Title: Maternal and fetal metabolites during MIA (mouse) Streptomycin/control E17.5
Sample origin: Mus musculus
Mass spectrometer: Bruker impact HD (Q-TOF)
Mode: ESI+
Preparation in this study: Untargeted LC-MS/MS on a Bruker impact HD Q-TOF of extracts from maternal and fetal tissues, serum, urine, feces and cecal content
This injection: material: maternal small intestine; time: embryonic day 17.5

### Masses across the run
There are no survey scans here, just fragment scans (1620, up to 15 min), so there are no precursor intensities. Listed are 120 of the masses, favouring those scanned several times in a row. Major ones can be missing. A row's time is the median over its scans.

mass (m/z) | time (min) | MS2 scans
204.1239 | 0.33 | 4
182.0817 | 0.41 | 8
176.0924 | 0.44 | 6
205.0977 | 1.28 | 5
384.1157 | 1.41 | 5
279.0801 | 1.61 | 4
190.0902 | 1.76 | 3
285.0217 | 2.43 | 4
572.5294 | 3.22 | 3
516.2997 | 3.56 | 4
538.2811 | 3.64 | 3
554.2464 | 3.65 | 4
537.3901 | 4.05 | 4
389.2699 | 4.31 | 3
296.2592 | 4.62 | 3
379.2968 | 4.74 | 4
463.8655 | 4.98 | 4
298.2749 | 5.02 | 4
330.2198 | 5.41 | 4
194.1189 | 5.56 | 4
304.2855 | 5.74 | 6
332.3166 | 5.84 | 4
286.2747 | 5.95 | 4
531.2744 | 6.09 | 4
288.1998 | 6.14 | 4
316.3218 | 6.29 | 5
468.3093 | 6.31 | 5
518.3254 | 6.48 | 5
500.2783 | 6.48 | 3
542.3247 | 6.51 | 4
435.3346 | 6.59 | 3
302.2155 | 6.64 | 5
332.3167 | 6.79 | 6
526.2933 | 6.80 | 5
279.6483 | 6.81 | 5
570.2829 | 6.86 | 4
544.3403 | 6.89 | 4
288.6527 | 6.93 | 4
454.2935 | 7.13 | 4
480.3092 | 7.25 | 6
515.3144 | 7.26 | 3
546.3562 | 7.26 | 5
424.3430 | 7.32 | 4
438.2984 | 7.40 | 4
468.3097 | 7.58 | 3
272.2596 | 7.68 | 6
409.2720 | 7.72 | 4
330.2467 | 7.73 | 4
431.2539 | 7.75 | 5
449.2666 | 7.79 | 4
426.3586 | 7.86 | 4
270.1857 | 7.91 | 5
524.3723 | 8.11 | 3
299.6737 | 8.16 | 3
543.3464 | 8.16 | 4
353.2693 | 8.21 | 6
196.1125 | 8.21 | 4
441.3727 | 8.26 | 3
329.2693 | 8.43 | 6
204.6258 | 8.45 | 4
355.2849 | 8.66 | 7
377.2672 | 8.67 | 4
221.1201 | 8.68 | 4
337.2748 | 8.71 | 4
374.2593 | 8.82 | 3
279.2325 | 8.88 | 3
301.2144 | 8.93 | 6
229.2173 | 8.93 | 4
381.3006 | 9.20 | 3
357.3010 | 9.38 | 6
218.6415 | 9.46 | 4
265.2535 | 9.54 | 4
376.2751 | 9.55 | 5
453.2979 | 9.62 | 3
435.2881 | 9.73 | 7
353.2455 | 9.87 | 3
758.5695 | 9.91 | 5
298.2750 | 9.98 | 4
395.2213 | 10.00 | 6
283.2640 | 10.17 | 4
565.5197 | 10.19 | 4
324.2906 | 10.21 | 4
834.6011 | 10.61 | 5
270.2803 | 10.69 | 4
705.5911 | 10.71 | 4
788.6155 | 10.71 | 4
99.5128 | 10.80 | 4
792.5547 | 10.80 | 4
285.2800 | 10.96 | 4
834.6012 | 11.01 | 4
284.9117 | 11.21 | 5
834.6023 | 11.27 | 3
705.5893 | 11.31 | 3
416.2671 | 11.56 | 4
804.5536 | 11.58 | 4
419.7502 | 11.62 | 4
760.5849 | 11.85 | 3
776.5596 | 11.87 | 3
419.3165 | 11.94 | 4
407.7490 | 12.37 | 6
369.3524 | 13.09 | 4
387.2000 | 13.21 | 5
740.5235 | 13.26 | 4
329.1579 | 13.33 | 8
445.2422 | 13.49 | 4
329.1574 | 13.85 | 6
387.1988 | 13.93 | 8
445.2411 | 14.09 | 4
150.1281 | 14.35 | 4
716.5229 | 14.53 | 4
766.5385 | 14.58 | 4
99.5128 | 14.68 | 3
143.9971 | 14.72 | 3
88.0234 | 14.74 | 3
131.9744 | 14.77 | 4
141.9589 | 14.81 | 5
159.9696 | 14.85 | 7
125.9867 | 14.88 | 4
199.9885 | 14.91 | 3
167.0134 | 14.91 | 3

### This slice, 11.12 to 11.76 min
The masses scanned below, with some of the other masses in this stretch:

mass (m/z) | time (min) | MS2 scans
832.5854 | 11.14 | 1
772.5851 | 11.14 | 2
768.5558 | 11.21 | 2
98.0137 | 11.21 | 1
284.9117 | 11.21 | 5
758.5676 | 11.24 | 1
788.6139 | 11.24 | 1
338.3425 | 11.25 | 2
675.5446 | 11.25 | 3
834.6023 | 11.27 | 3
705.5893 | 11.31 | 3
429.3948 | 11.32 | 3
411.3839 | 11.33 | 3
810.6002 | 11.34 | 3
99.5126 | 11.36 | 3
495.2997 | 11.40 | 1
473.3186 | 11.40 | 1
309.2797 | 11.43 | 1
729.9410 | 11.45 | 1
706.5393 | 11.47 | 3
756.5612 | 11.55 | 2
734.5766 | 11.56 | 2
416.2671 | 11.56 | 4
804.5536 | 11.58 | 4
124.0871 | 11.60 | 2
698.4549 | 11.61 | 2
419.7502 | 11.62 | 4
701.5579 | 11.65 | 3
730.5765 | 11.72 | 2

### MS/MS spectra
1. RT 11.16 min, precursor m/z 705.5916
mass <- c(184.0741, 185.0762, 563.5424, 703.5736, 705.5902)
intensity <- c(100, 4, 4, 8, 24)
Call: SM 34:0;O2, C39H81N2O6P, [M+H]+; sphingomyelin by its class-specific fragments. Only the total of carbons and double bonds is known.
Fragment ions:
m/z 184.0741 C5H15NO4P+
m/z 705.5902 C39H82N2O6P+ precursor

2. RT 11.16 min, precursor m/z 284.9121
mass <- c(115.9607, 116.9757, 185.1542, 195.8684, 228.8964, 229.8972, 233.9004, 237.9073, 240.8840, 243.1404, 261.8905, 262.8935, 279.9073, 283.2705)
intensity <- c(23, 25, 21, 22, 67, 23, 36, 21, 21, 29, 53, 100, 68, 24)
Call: Reads as inorganic or metal-containing ion.

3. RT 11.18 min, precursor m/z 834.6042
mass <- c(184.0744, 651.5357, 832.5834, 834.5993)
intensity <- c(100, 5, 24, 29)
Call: Fragments are those of a phosphatidylcholine. Mass fits PC 40:6, C48H84NO8P, as [M+H]+. Sum composition; the individual chains are not resolved.
Fragment ions:
m/z 184.0744 C5H15NO4P+
m/z 834.5993 C48H85NO8P+ precursor

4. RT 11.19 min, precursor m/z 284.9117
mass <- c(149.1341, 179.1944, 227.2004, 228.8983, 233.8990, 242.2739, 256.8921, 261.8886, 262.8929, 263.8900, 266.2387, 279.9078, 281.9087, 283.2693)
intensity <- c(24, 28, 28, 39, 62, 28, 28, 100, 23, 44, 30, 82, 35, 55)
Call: Reads as inorganic or metal-containing ion.

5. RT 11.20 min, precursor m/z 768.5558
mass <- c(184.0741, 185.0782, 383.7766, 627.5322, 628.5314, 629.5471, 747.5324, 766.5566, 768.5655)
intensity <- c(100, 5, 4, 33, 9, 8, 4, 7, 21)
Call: The ion is C43H79NO8P+. Likely class: Glycerophospholipids.
Fragment ions:
m/z 184.0741 C5H15NO4P+
m/z 628.5314 C40H70NO4+

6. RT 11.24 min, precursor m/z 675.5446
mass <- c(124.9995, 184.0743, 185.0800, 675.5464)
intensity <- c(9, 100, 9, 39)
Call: sphingomyelin; SM 32:1;O2; C37H75N2O6P; [M+H]+.
Fragment ions:
m/z 124.9995 C2H6O4P+
m/z 184.0743 C5H15NO4P+
m/z 675.5464 C37H76N2O6P+ precursor

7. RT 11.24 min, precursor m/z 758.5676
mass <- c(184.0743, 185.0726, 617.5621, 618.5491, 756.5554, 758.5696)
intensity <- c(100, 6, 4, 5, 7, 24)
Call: phosphatidylcholine; PC 34:2; C42H80NO8P; [M+H]+.
Fragment ions:
m/z 184.0743 C5H15NO4P+
m/z 617.5621 C37H78O4P+
m/z 618.5491 C39H72NO4+
m/z 758.5696 C42H81NO8P+ precursor

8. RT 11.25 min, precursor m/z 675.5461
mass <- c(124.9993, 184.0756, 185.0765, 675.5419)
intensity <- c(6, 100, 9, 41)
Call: The ion is C37H76N2O6P+.
Fragment ions:
m/z 184.0756 C12H10NO+
m/z 675.5419 C37H76N2O6P+ precursor

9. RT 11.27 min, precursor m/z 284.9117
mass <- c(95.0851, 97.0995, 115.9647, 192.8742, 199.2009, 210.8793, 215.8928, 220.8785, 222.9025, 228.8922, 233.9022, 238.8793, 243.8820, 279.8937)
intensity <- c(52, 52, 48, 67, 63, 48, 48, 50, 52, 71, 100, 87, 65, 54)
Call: Reads as inorganic or metal-containing ion.

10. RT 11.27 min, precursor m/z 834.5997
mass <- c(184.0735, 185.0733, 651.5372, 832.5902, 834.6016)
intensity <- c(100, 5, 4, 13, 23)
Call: Fragments are those of a phosphatidylcholine. Mass fits PC 40:6, C48H84NO8P, as [M+H]+. Only the total of carbons and double bonds is known.
Fragment ions:
m/z 184.0735 C5H15NO4P+
m/z 651.5372 C43H71O4+
m/z 834.6016 C48H85NO8P+ precursor

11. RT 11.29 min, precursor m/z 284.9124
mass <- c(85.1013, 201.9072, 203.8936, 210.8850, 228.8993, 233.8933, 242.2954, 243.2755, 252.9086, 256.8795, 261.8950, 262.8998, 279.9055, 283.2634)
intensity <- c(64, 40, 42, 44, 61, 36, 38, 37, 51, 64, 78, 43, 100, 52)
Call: Reads as inorganic or metal-containing ion.

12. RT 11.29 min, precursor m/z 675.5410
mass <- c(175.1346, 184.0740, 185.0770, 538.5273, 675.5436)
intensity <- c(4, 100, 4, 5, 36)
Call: sphingomyelin; SM 32:1;O2; C37H75N2O6P; [M+H]+.
Fragment ions:
m/z 184.0740 C5H15NO4P+
m/z 675.5436 C37H76N2O6P+ precursor

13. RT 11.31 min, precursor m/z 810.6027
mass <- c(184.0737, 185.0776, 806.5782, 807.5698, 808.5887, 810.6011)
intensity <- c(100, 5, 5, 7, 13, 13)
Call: Fragments are those of a phosphatidylcholine. Mass fits PC 38:4, C46H84NO8P, as [M+H]+.
Fragment ions:
m/z 184.0737 C5H15NO4P+
m/z 810.6011 C46H85NO8P+ precursor

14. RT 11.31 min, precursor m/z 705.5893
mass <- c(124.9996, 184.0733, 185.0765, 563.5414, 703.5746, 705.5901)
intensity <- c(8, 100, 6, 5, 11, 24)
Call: SM 34:0;O2, C39H81N2O6P, [M+H]+; sphingomyelin by its class-specific fragments.
Fragment ions:
m/z 124.9996 C2H6O4P+
m/z 184.0733 C5H15NO4P+
m/z 705.5901 C39H82N2O6P+ precursor

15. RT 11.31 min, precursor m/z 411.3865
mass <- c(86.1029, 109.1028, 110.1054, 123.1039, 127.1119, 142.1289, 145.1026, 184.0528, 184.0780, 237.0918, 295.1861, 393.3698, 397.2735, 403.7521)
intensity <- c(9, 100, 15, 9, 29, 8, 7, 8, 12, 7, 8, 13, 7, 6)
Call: Best ion formula, uncertain: C26H51O3+. This scan alone may not settle the call. Some main peaks are unassigned, so the spectrum may be mixed.

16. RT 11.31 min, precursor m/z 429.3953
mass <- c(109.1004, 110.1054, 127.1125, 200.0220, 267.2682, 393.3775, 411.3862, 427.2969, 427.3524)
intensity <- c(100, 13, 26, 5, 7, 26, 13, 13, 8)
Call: Best ion formula, uncertain: C26H53O4+. This ion alone may not settle the call.
Fragment ions:
m/z 109.1004 C8H13+
m/z 127.1125 C8H15O+
m/z 267.2682 C18H35O+

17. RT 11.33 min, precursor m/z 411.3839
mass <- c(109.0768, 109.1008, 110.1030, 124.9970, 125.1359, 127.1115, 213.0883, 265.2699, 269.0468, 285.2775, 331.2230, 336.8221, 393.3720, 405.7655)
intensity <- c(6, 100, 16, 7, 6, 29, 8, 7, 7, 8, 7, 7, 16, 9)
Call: Likely formula C26H50O3 ([M+H]+, ion C26H51O3+).
Fragment ions:
m/z 109.1008 C8H13+
m/z 127.1115 C8H15O+
m/z 393.3720 C26H49O2+ (H2O lost)

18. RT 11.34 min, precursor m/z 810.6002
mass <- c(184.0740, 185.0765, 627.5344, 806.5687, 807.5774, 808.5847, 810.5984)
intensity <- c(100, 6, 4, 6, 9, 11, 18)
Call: Level 3: PC 38:4 | C46H84NO8P | [M+H]+. Only the total of carbons and double bonds is known.
Fragment ions:
m/z 184.0740 C5H15NO4P+
m/z 627.5344 C41H71O4+
m/z 810.5984 C46H85NO8P+ precursor

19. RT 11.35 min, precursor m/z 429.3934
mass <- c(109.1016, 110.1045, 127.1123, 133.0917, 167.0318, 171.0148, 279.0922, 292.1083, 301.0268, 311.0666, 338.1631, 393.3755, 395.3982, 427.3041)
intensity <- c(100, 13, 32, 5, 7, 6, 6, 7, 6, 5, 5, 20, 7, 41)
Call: Best ion formula, uncertain: C26H53O4+.
Fragment ions:
m/z 109.1016 C8H13+
m/z 127.1123 C8H15O+

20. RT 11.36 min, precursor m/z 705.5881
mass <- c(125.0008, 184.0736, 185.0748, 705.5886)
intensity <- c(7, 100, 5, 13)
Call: Fragments are those of a sphingomyelin. Mass fits SM 34:0;O2, C39H81N2O6P, as [M+H]+. Sum composition; the individual chains are not resolved.
Fragment ions:
m/z 125.0008 C2H6O4P+
m/z 184.0736 C5H15NO4P+
m/z 705.5886 C39H82N2O6P+ precursor

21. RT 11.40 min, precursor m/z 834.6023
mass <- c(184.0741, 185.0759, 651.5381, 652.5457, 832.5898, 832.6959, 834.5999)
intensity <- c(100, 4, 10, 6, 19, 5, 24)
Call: Level 3: PC 40:6 | C48H84NO8P | [M+H]+.
Fragment ions:
m/z 184.0741 C5H15NO4P+
m/z 834.5999 C48H85NO8P+ precursor

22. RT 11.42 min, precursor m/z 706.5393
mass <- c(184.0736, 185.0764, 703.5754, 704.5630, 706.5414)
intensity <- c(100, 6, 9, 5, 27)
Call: [M+H]+ of PC 30:0, C38H76NO8P (rule-based lipid annotation).
Fragment ions:
m/z 184.0736 C5H15NO4P+
m/z 706.5414 C38H77NO8P+ precursor

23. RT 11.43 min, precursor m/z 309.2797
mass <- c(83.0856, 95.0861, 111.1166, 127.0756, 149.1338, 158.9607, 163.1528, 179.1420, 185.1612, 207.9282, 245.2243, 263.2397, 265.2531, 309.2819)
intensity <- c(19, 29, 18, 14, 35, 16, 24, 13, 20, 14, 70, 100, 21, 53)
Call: By mass alone: 127.0756 C7H11O2+, 111.1166 C8H15+, 95.0861 C7H11+, 83.0856 C6H11+. Formula: undetermined. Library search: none.

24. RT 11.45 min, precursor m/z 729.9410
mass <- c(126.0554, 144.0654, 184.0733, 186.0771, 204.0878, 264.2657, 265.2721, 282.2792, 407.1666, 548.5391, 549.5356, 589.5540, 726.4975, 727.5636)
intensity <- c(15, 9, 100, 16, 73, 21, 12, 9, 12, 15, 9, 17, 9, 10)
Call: By mass alone: 144.0654 C6H10NO3+, 126.0554 C6H8NO2+. Formula: undetermined. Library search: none.

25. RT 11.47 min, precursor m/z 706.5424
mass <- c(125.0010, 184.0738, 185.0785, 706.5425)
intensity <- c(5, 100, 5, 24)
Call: PC 30:0, C38H76NO8P, [M+H]+; phosphatidylcholine by its class-specific fragments. Sum composition; the individual chains are not resolved.
Fragment ions:
m/z 184.0738 C5H15NO4P+
m/z 706.5425 C38H77NO8P+ precursor

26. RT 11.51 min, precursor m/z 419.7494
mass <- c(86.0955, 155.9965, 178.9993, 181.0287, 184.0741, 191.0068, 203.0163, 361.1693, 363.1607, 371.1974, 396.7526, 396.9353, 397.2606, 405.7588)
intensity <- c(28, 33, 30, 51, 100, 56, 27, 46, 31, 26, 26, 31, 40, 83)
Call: Formula: undetermined. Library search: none.

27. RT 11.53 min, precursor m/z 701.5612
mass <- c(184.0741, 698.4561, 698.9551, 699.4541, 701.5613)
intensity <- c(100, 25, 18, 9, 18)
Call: Lipid: SM 34:2;O2 (C39H77N2O6P, [M+H]+).
Fragment ions:
m/z 184.0741 C5H15NO4P+
m/z 701.5613 C39H78N2O6P+ precursor

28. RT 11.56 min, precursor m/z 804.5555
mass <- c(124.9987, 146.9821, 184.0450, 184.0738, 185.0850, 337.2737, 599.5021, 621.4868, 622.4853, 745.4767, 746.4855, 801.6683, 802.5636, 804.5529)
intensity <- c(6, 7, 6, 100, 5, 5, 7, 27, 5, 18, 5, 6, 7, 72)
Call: Likely the lipid PC 38:7 (C46H78NO8P, [M+H]+).
Fragment ions:
m/z 184.0738 C5H15NO4P+
m/z 337.2737 C21H37O3+
m/z 599.5021 C39H67O4+
m/z 622.4853 C40H64NO4+
m/z 804.5529 C46H79NO8P+ precursor

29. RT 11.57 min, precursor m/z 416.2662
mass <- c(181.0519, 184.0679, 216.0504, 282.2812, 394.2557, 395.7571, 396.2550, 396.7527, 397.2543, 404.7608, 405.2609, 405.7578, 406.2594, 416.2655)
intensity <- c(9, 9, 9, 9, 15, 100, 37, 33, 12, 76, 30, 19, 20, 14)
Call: Formula: undetermined. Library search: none.

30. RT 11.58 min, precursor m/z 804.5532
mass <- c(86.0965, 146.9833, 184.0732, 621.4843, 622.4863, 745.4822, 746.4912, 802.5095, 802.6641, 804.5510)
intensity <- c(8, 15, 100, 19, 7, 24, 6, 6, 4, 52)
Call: Lipid PC 38:7 (C46H78NO8P, [M+H]+); chains and positions are not fixed.
Fragment ions:
m/z 86.0965 C5H12N+
m/z 184.0732 C5H15NO4P+
m/z 621.4843 C34H70O7P+
m/z 745.4822 C43H70O8P+ (C3H9N lost)
m/z 804.5510 C46H79NO8P+ precursor

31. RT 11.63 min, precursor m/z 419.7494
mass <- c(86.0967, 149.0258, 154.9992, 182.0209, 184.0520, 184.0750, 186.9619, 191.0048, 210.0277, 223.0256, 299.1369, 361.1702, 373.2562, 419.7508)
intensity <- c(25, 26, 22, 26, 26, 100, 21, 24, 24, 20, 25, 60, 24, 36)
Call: By mass alone: 86.0967 C5H12N+. Formula: undetermined. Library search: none.

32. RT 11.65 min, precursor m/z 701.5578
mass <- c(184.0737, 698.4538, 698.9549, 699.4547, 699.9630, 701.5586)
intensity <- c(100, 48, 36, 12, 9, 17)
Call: Level 3: SM 34:2;O2 | C39H77N2O6P | [M+H]+. Only the total of carbons and double bonds is known.
Fragment ions:
m/z 184.0737 C5H15NO4P+
m/z 701.5586 C39H78N2O6P+ precursor

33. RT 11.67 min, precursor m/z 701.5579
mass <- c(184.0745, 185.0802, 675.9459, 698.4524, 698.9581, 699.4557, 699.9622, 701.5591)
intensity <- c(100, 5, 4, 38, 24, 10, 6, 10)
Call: Fragments are those of a sphingomyelin. Mass fits SM 34:2;O2, C39H77N2O6P, as [M+H]+. Sum composition; the individual chains are not resolved.
Fragment ions:
m/z 184.0745 C5H15NO4P+
m/z 701.5591 C39H78N2O6P+ precursor

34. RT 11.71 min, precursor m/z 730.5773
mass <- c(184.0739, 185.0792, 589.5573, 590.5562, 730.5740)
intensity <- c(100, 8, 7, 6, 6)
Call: The ion is C41H81NO7P+. Likely class: Glycerophospholipids.
Fragment ions:
m/z 184.0739 C5H15NO4P+
m/z 589.5573 C39H73O3+
m/z 730.5740 C41H81NO7P+ precursor

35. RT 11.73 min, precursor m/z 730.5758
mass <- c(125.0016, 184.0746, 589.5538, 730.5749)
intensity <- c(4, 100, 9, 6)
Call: The ion is C41H81NO7P+. Likely class: Glycerophospholipids. This scan alone may not settle the call.
Fragment ions:
m/z 184.0746 C5H15NO4P+
m/z 589.5538 C39H73O3+
m/z 730.5749 C41H81NO7P+ precursor

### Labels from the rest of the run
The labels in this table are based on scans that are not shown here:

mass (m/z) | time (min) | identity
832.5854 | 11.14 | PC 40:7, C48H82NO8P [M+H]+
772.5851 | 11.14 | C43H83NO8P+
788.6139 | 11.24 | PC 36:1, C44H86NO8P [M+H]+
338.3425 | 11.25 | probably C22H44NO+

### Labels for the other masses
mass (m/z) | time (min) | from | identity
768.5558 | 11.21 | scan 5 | C43H79NO8P+
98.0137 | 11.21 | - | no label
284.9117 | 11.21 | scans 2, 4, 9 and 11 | probably an inorganic or metal-containing ion
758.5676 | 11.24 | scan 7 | PC 34:2, C42H80NO8P [M+H]+
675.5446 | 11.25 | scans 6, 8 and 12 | SM 32:1;O2, C37H75N2O6P [M+H]+
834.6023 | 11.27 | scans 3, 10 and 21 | PC 40:6, C48H84NO8P [M+H]+
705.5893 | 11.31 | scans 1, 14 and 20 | SM 34:0;O2, C39H81N2O6P [M+H]+
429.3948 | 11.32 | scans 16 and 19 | tentatively C26H53O4+
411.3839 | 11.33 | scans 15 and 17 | probably C26H50O3 [M+H]+
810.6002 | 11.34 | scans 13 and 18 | PC 38:4, C46H84NO8P [M+H]+
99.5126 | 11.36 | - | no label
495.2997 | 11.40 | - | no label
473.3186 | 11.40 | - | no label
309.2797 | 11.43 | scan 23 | no label
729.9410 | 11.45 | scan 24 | no label
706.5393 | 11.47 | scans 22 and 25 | PC 30:0, C38H76NO8P [M+H]+
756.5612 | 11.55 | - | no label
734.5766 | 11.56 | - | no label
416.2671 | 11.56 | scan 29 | no label
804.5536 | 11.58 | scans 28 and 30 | likely PC 38:7, C46H78NO8P [M+H]+
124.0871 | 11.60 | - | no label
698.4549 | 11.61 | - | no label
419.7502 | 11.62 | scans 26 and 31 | no label
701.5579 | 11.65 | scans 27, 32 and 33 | SM 34:2;O2, C39H77N2O6P [M+H]+
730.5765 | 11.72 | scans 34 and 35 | C41H81NO7P+